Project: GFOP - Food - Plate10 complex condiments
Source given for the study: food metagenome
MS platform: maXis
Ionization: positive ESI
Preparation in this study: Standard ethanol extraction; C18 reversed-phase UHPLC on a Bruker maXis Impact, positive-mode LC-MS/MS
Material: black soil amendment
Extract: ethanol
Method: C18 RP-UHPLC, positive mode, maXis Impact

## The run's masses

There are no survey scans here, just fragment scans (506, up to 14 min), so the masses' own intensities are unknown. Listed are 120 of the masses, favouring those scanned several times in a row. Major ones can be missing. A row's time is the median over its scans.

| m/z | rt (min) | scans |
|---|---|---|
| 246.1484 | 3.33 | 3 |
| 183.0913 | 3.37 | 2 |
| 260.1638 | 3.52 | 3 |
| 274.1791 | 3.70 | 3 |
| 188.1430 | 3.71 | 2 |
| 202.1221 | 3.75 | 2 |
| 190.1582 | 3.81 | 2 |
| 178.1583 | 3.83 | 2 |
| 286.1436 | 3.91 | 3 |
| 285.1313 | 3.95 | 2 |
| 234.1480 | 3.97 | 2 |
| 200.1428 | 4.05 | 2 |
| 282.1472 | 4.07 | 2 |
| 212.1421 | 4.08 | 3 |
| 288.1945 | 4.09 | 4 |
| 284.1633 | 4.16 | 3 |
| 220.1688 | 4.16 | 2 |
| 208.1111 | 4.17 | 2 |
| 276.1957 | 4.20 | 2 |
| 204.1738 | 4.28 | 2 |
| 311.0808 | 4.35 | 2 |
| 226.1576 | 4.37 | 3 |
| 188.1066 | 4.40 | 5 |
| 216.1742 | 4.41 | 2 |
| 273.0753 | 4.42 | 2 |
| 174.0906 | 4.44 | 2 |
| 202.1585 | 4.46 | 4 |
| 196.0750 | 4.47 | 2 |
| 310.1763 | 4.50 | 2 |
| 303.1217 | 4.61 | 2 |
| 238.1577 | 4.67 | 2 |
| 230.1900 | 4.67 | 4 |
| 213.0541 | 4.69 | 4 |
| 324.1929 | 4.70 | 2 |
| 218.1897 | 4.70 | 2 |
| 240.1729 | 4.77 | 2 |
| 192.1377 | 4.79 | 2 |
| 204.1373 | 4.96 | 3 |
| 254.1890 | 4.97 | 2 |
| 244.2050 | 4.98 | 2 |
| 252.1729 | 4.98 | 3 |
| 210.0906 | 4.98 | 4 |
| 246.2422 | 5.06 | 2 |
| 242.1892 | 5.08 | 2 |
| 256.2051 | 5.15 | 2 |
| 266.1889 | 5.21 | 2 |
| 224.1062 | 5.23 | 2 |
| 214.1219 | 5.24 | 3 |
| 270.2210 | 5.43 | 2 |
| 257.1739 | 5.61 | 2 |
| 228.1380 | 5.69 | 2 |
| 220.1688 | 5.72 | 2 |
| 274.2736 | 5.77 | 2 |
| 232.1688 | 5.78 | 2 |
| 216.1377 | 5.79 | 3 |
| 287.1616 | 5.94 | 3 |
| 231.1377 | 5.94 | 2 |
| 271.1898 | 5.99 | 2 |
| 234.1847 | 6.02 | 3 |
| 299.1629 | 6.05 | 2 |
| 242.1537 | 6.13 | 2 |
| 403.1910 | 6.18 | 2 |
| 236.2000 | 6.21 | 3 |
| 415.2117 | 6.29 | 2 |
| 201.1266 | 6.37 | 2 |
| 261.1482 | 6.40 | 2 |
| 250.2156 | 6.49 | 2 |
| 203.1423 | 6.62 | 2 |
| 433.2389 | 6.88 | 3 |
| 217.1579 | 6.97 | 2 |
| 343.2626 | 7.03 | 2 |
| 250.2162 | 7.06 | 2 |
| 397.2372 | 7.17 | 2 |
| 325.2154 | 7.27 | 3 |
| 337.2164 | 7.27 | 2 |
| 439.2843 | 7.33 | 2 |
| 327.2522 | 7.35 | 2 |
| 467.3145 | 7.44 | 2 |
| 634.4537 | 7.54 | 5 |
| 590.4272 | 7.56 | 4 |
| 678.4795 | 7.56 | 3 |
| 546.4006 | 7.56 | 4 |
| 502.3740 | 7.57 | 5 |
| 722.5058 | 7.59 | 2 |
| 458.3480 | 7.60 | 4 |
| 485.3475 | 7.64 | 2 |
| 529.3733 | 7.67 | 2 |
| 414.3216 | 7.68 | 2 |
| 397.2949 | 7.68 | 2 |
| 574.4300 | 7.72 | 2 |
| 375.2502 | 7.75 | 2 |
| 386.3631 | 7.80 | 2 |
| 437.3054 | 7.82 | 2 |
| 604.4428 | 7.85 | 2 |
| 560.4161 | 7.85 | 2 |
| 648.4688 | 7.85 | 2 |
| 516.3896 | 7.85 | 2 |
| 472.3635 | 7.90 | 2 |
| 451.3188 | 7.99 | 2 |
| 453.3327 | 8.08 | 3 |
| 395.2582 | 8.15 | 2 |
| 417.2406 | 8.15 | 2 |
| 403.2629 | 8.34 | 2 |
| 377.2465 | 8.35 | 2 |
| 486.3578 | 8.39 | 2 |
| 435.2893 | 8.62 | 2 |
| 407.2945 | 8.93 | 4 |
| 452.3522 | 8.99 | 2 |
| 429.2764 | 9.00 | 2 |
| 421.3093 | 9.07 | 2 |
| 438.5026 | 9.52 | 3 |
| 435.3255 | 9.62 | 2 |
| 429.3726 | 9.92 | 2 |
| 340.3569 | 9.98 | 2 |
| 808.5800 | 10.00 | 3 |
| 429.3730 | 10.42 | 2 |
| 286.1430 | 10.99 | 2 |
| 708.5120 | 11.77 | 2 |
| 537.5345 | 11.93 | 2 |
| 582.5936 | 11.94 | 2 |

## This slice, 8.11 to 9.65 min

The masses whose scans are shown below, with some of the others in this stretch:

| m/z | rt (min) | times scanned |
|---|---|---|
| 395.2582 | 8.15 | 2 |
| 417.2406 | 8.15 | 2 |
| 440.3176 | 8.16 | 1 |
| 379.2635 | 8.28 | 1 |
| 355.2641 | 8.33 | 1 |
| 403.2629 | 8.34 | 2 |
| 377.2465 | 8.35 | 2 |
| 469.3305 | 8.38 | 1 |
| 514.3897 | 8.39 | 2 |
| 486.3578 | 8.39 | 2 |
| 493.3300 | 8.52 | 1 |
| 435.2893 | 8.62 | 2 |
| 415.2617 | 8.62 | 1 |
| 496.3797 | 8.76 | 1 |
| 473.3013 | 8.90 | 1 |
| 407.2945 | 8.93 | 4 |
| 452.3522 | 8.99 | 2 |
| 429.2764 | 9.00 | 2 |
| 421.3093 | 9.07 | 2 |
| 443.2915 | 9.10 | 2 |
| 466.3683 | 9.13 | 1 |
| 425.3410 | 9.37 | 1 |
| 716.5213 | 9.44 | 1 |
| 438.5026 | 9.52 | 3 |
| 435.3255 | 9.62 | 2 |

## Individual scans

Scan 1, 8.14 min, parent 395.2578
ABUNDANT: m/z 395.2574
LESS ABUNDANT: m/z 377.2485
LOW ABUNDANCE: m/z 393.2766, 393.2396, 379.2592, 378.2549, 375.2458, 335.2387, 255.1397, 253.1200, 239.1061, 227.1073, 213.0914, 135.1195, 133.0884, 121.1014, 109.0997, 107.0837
Ion formula probably C26H35O3+. Estimated probability 0.63.
Assigned peaks:
- 121.1014 C9H13+
- 213.0914 C14H13O2+
- 227.1073 C15H15O2+
- 239.1061 C16H15O2+
- 335.2387 C24H31O+ (loss of C2H4O2)
- 377.2485 C26H33O2+ (loss of H2O)
- 395.2574 precursor

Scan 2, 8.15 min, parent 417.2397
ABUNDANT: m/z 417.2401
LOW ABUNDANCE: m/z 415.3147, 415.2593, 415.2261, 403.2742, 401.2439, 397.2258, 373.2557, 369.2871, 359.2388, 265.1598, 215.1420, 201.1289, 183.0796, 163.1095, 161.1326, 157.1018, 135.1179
Ion formula probably C26H34NaO3+. This ion alone may not settle the call.

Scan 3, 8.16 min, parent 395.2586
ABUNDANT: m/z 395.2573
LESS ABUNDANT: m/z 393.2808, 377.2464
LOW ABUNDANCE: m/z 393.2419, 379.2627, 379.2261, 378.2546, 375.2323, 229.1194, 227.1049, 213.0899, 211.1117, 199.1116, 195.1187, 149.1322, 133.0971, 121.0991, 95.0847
Ion formula probably C26H35O3+. Estimated probability 0.84.
Assigned peaks:
- 95.0847 C7H11+
- 149.1322 C11H17+
- 199.1116 C14H15O+
- 211.1117 C15H15O+
- 213.0899 C14H13O2+
- 377.2464 C26H33O2+ (loss of H2O)
- 378.2546 C26H34O2+•
- 379.2261 C25H31O3+ (loss of CH4)
- 395.2573 precursor

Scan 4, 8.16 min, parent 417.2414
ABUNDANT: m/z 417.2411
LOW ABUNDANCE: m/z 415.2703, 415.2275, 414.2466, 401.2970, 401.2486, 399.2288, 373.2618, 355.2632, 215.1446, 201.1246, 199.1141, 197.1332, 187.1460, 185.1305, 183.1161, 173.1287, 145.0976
Ion formula probably C26H34NaO3+. This ion alone may not settle the call.

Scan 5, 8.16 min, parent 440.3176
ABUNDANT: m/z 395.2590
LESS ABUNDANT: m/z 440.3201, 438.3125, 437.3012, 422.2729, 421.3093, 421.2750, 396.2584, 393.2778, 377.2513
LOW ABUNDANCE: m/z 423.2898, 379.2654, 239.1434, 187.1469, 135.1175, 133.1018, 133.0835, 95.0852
Losses from the precursor: C2H7N to 395.2590. By mass alone: 135.1175 C10H15+, 133.1018 C10H13+, 95.0852 C7H11+. No formula scored well. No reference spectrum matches.

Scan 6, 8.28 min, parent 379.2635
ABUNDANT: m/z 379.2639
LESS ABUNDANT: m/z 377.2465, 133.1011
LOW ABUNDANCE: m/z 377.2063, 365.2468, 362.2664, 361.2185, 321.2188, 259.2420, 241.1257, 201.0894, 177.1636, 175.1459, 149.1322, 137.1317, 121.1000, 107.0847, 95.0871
Ion formula probably C26H35O2+.

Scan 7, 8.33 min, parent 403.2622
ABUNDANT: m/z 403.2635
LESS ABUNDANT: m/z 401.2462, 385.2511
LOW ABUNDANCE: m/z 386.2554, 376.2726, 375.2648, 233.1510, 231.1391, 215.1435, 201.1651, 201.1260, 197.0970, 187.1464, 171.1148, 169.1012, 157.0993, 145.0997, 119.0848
Ion formula probably C28H35O2+.

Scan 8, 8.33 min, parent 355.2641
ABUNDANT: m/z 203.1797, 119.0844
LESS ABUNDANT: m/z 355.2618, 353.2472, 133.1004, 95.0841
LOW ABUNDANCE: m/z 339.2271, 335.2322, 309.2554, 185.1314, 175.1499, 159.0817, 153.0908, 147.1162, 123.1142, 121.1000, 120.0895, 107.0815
Ion formula probably C24H35O2+. Estimated probability 0.73.
Assigned peaks:
- 119.0844 C9H11+
- 133.1004 C10H13+
- 147.1162 C11H15+
- 153.0908 C9H13O2+
- 185.1314 C14H17+
- 203.1797 C15H23+
- 355.2618 precursor

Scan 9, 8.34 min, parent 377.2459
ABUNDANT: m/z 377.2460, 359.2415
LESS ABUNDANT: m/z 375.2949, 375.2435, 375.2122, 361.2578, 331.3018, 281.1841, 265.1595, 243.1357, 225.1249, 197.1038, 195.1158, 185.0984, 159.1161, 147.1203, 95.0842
Ion formula probably C24H34NaO2+. This ion alone may not settle the call.

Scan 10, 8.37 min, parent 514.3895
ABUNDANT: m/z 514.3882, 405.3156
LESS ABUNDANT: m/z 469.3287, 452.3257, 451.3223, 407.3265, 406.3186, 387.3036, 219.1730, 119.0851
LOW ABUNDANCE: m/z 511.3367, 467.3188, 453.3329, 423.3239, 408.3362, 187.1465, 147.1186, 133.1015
Ion formula probably C32H52NO4+. Estimated probability 0.67.
Assigned peaks:
- 119.0851 C9H11+
- 133.1015 C10H13+
- 219.1730 C15H23O+
- 387.3036 C29H39+
- 405.3156 C29H41O+
- 423.3239 C29H43O2+ (loss of C3H9NO2)
- 451.3223 C30H43O3+
- 452.3257 C30H44O3+•
- 469.3287 C30H45O4+ (loss of C2H7N)
- 514.3882 precursor

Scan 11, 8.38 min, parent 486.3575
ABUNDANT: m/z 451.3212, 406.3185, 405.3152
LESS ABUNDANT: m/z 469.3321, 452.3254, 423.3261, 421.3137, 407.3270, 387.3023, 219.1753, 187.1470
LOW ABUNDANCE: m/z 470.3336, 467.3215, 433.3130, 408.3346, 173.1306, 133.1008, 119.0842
Likely formula C30H44O4 ([M+NH4]+, ion C30H48NO4+). Estimated probability 0.95.
Assigned peaks:
- 133.1008 C10H13+
- 187.1470 C14H19+
- 219.1753 C15H23O+
- 387.3023 C29H39+
- 405.3152 C29H41O+
- 423.3261 C29H43O2+ (loss of CH5NO2)
- 451.3212 C30H43O3+ (loss of H2O + NH3)
- 452.3254 C30H44O3+•
- 469.3321 C30H45O4+ (loss of NH3)
Ranked candidates for C30H44O4 [M+NH4]+:
- Liquidambaric lactone, CC1(C)CCC23CCC4(C)C5(C)CCC6C(C)(C)C(=O)CCC6(C)C5C5OC5C4(OC2=O)C3C1: 0.18
- something else: 0.82

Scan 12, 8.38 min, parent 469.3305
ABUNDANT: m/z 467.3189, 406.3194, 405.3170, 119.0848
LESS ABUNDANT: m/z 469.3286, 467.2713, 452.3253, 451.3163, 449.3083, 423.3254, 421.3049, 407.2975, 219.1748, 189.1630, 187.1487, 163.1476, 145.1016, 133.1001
Elutes with scan 11, and together they fit one molecule, C30H44O4, as [M+NH4]+ there and [M+H]+ here. The ion is then C30H45O4+.
Assigned peaks:
- 119.0848 C9H11+
- 133.1001 C10H13+
- 145.1016 C11H13+
- 163.1476 C12H19+
- 187.1487 C14H19+
- 189.1630 C14H21+
- 219.1748 C15H23O+
- 405.3170 C29H41O+ (loss of CH2O2 + H2O)
- 423.3254 C29H43O2+ (loss of CH2O2)
- 452.3253 C30H44O3+•
- 469.3286 precursor

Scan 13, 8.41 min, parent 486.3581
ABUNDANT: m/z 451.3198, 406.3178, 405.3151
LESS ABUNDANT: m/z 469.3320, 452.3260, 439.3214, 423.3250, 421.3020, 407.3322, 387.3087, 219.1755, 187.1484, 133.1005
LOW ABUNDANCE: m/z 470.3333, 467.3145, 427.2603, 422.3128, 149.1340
Likely formula C30H44O4 ([M+NH4]+, ion C30H48NO4+). Estimated probability 0.94.
Assigned peaks:
- 133.1005 C10H13+
- 187.1484 C14H19+
- 219.1755 C15H23O+
- 405.3151 C29H41O+
- 407.3322 C29H43O+ (loss of CH5NO3)
- 423.3250 C29H43O2+ (loss of CH5NO2)
- 439.3214 C29H43O3+ (loss of CH5NO)
- 451.3198 C30H43O3+ (loss of H2O + NH3)
- 469.3320 C30H45O4+ (loss of NH3)
Ranked candidates for C30H44O4 [M+NH4]+:
- Liquidambaric lactone, CC1(C)CCC23CCC4(C)C5(C)CCC6C(C)(C)C(=O)CCC6(C)C5C5OC5C4(OC2=O)C3C1: 0.18
- something else: 0.82

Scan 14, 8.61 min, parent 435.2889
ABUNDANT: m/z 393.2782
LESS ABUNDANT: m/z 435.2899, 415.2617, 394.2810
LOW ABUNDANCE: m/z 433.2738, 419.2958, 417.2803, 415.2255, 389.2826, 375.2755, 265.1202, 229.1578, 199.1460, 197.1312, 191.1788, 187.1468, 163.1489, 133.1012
Ion formula C29H39O3+; adduct and structure open. Estimated probability 0.90.
Assigned peaks:
- 393.2782 C27H37O2+ (loss of C2H2O)
- 417.2803 C29H37O2+ (loss of H2O)
- 435.2899 precursor

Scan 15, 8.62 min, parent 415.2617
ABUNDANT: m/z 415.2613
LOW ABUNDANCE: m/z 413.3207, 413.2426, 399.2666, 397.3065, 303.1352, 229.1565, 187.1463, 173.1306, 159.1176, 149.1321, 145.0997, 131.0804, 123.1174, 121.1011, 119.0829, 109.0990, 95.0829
Ion formula probably C29H35O2+. May be an in-source fragment.

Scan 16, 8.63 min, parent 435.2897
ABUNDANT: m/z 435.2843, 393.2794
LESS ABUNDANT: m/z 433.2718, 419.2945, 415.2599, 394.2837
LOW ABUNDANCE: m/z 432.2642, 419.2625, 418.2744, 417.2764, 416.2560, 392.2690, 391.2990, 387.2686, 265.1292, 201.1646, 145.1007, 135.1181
Ion formula C29H39O3+; adduct and structure open. Estimated probability 0.94.
Assigned peaks:
- 145.1007 C11H13+
- 201.1646 C15H21+
- 387.2686 C28H35O+ (loss of CH4O2)
- 391.2990 C28H39O+ (loss of CO2)
- 393.2794 C27H37O2+ (loss of C2H2O)
- 417.2764 C29H37O2+ (loss of H2O)
- 435.2843 precursor

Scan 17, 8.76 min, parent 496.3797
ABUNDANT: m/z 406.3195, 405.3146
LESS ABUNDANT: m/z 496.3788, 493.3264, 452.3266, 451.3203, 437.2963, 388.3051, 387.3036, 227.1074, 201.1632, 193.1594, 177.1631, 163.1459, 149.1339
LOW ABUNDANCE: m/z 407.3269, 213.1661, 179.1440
Ion formula probably C32H50NO3+. Estimated probability 0.83.
Assigned peaks:
- 177.1631 C13H21+
- 179.1440 C12H19O+
- 193.1594 C13H21O+
- 201.1632 C15H21+
- 227.1074 C15H15O2+
- 387.3036 C29H39+
- 405.3146 C29H41O+ (loss of C3H9NO2)
- 451.3203 C30H43O3+ (loss of C2H7N)
- 496.3788 precursor

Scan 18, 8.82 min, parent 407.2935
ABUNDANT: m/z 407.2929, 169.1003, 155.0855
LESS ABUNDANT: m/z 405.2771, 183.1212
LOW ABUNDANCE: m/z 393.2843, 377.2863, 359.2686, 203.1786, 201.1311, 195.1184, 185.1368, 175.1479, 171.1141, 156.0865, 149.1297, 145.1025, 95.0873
Ion formula probably C28H39O2+. A better scan would help confirm this.

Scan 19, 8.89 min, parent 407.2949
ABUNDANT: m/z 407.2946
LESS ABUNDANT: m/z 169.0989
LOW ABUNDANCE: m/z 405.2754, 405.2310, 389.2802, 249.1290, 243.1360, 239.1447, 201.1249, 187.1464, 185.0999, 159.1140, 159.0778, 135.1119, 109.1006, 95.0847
Ion formula C28H39O2+; adduct and structure open. A better scan would help confirm this.

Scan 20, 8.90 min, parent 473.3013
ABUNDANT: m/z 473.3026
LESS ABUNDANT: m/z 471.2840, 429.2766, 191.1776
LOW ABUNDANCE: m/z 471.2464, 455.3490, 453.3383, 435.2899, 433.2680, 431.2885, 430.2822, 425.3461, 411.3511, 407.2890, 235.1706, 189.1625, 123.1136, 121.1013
Losses from the precursor: C2H2O to 431.2885. By mass alone: 121.1013 C9H13+. No formula scored well. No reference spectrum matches.

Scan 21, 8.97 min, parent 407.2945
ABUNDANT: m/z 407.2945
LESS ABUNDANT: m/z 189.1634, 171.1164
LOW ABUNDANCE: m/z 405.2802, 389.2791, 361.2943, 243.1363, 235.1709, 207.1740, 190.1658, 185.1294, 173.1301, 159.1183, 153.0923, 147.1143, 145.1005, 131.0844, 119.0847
Ion formula probably C28H39O2+. Estimated probability 0.82.
Assigned peaks:
- 119.0847 C9H11+
- 145.1005 C11H13+
- 171.1164 C13H15+
- 189.1634 C14H21+
- 207.1740 C14H23O+
- 243.1363 C16H19O2+
- 407.2945 precursor

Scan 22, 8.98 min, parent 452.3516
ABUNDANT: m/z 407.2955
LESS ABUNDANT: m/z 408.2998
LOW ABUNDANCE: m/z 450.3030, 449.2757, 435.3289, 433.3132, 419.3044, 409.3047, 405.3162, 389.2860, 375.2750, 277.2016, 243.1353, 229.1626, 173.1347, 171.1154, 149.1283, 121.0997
Tentative formulas, best first: C30H46NO2+, score 0.52. If C30H46NO2+: peaks explained: 407.2955 C28H39O2+, 405.3162 C29H41O+. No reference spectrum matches.

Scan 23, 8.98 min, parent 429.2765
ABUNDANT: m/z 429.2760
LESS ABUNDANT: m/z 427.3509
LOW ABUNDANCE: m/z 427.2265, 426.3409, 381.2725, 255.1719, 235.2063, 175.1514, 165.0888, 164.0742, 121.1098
Ion formula probably C28H38NaO2+. This ion alone may not settle the call.

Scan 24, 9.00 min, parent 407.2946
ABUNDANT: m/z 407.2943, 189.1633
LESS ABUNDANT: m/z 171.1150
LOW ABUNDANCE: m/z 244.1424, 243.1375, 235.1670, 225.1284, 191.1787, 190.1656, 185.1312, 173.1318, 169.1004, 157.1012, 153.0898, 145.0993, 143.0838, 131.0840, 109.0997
Ion formula C28H39O2+; adduct and structure open. Estimated probability 0.99.
Assigned peaks:
- 157.1012 C12H13+
- 169.1004 C13H13+
- 173.1318 C13H17+
- 185.1312 C14H17+
- 189.1633 C14H21+
- 191.1787 C14H23+
- 225.1284 C16H17O+
- 243.1375 C16H19O2+
- 407.2943 precursor

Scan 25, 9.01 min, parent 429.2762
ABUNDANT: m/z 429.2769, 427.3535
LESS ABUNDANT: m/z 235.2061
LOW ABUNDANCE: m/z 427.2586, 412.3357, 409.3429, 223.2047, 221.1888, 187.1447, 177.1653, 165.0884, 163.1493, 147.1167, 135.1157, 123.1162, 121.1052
Ion formula C28H38NaO2+; adduct and structure open. This ion alone may not settle the call.

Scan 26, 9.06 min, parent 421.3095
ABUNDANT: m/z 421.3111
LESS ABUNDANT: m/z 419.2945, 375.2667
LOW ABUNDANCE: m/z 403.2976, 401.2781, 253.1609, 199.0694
The ion is best explained as C29H41O2+.
Assigned peaks:
- 375.2667 C27H35O+ (loss of C2H6O)
- 403.2976 C29H39O+ (loss of H2O)
- 421.3111 precursor

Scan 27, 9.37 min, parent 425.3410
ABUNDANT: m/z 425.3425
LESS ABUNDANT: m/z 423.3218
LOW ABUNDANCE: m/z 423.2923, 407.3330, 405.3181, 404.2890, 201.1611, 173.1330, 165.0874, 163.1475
Ion formula probably C29H45O2+.

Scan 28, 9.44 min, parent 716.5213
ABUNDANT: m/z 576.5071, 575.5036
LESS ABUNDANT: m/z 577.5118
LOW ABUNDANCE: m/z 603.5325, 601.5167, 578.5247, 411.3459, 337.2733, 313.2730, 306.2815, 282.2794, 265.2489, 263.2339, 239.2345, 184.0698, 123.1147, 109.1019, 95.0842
PE 34:2, C39H74NO8P, [M+H]+; phosphatidylethanolamine by its class-specific fragments.
Assigned peaks:
- 313.2730 C19H37O3+
- 411.3459 C25H47O4+
- 575.5036 C37H67O4+
- 576.5071 C37H68O4+•

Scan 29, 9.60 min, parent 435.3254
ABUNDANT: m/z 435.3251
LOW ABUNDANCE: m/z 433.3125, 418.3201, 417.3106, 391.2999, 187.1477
Ion formula probably C30H43O2+. Estimated probability 0.84.
Assigned peaks:
- 187.1477 C14H19+
- 391.2999 C28H39O+ (loss of C2H4O)
- 418.3201 C30H42O+•
- 435.3251 precursor

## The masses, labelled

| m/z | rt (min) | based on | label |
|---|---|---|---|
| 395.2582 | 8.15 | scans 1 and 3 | tentatively C26H35O3+ |
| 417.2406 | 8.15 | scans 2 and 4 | tentatively C26H34NaO3+ |
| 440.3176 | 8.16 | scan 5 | unknown |
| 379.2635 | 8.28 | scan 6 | tentatively C26H35O2+ |
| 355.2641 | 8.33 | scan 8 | tentatively C24H35O2+ |
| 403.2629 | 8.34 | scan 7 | tentatively C28H35O2+ |
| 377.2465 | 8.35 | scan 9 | tentatively C24H34NaO2+ |
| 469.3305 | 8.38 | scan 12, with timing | probably [M+H]+ of the molecule that gives 486.3578 (C30H44O4) |
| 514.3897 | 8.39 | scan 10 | tentatively C32H52NO4+ |
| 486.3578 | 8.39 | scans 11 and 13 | probably C30H44O4 [M+NH4]+ |
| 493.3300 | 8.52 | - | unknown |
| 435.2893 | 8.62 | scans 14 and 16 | C29H39O3+ |
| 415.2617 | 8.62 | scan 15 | tentatively C29H35O2+ |
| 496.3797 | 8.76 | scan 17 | tentatively C32H50NO3+ |
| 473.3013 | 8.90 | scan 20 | unknown |
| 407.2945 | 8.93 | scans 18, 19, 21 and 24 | tentatively C28H39O2+ |
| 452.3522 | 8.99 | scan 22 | unknown |
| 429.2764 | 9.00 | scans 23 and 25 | tentatively C28H38NaO2+ |
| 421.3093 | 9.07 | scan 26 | C29H41O2+ |
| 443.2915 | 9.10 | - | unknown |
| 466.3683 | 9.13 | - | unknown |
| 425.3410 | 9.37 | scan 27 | tentatively C29H45O2+ |
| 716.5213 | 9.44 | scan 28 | PE 34:2, C39H74NO8P [M+H]+ |
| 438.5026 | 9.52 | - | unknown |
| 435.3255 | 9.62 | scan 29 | tentatively C30H43O2+ |

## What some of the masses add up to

- At 8.39 min, 2 masses probably come from one molecule, C30H44O4: 486.3578 [M+NH4]+ and 469.3305 [M+H]+.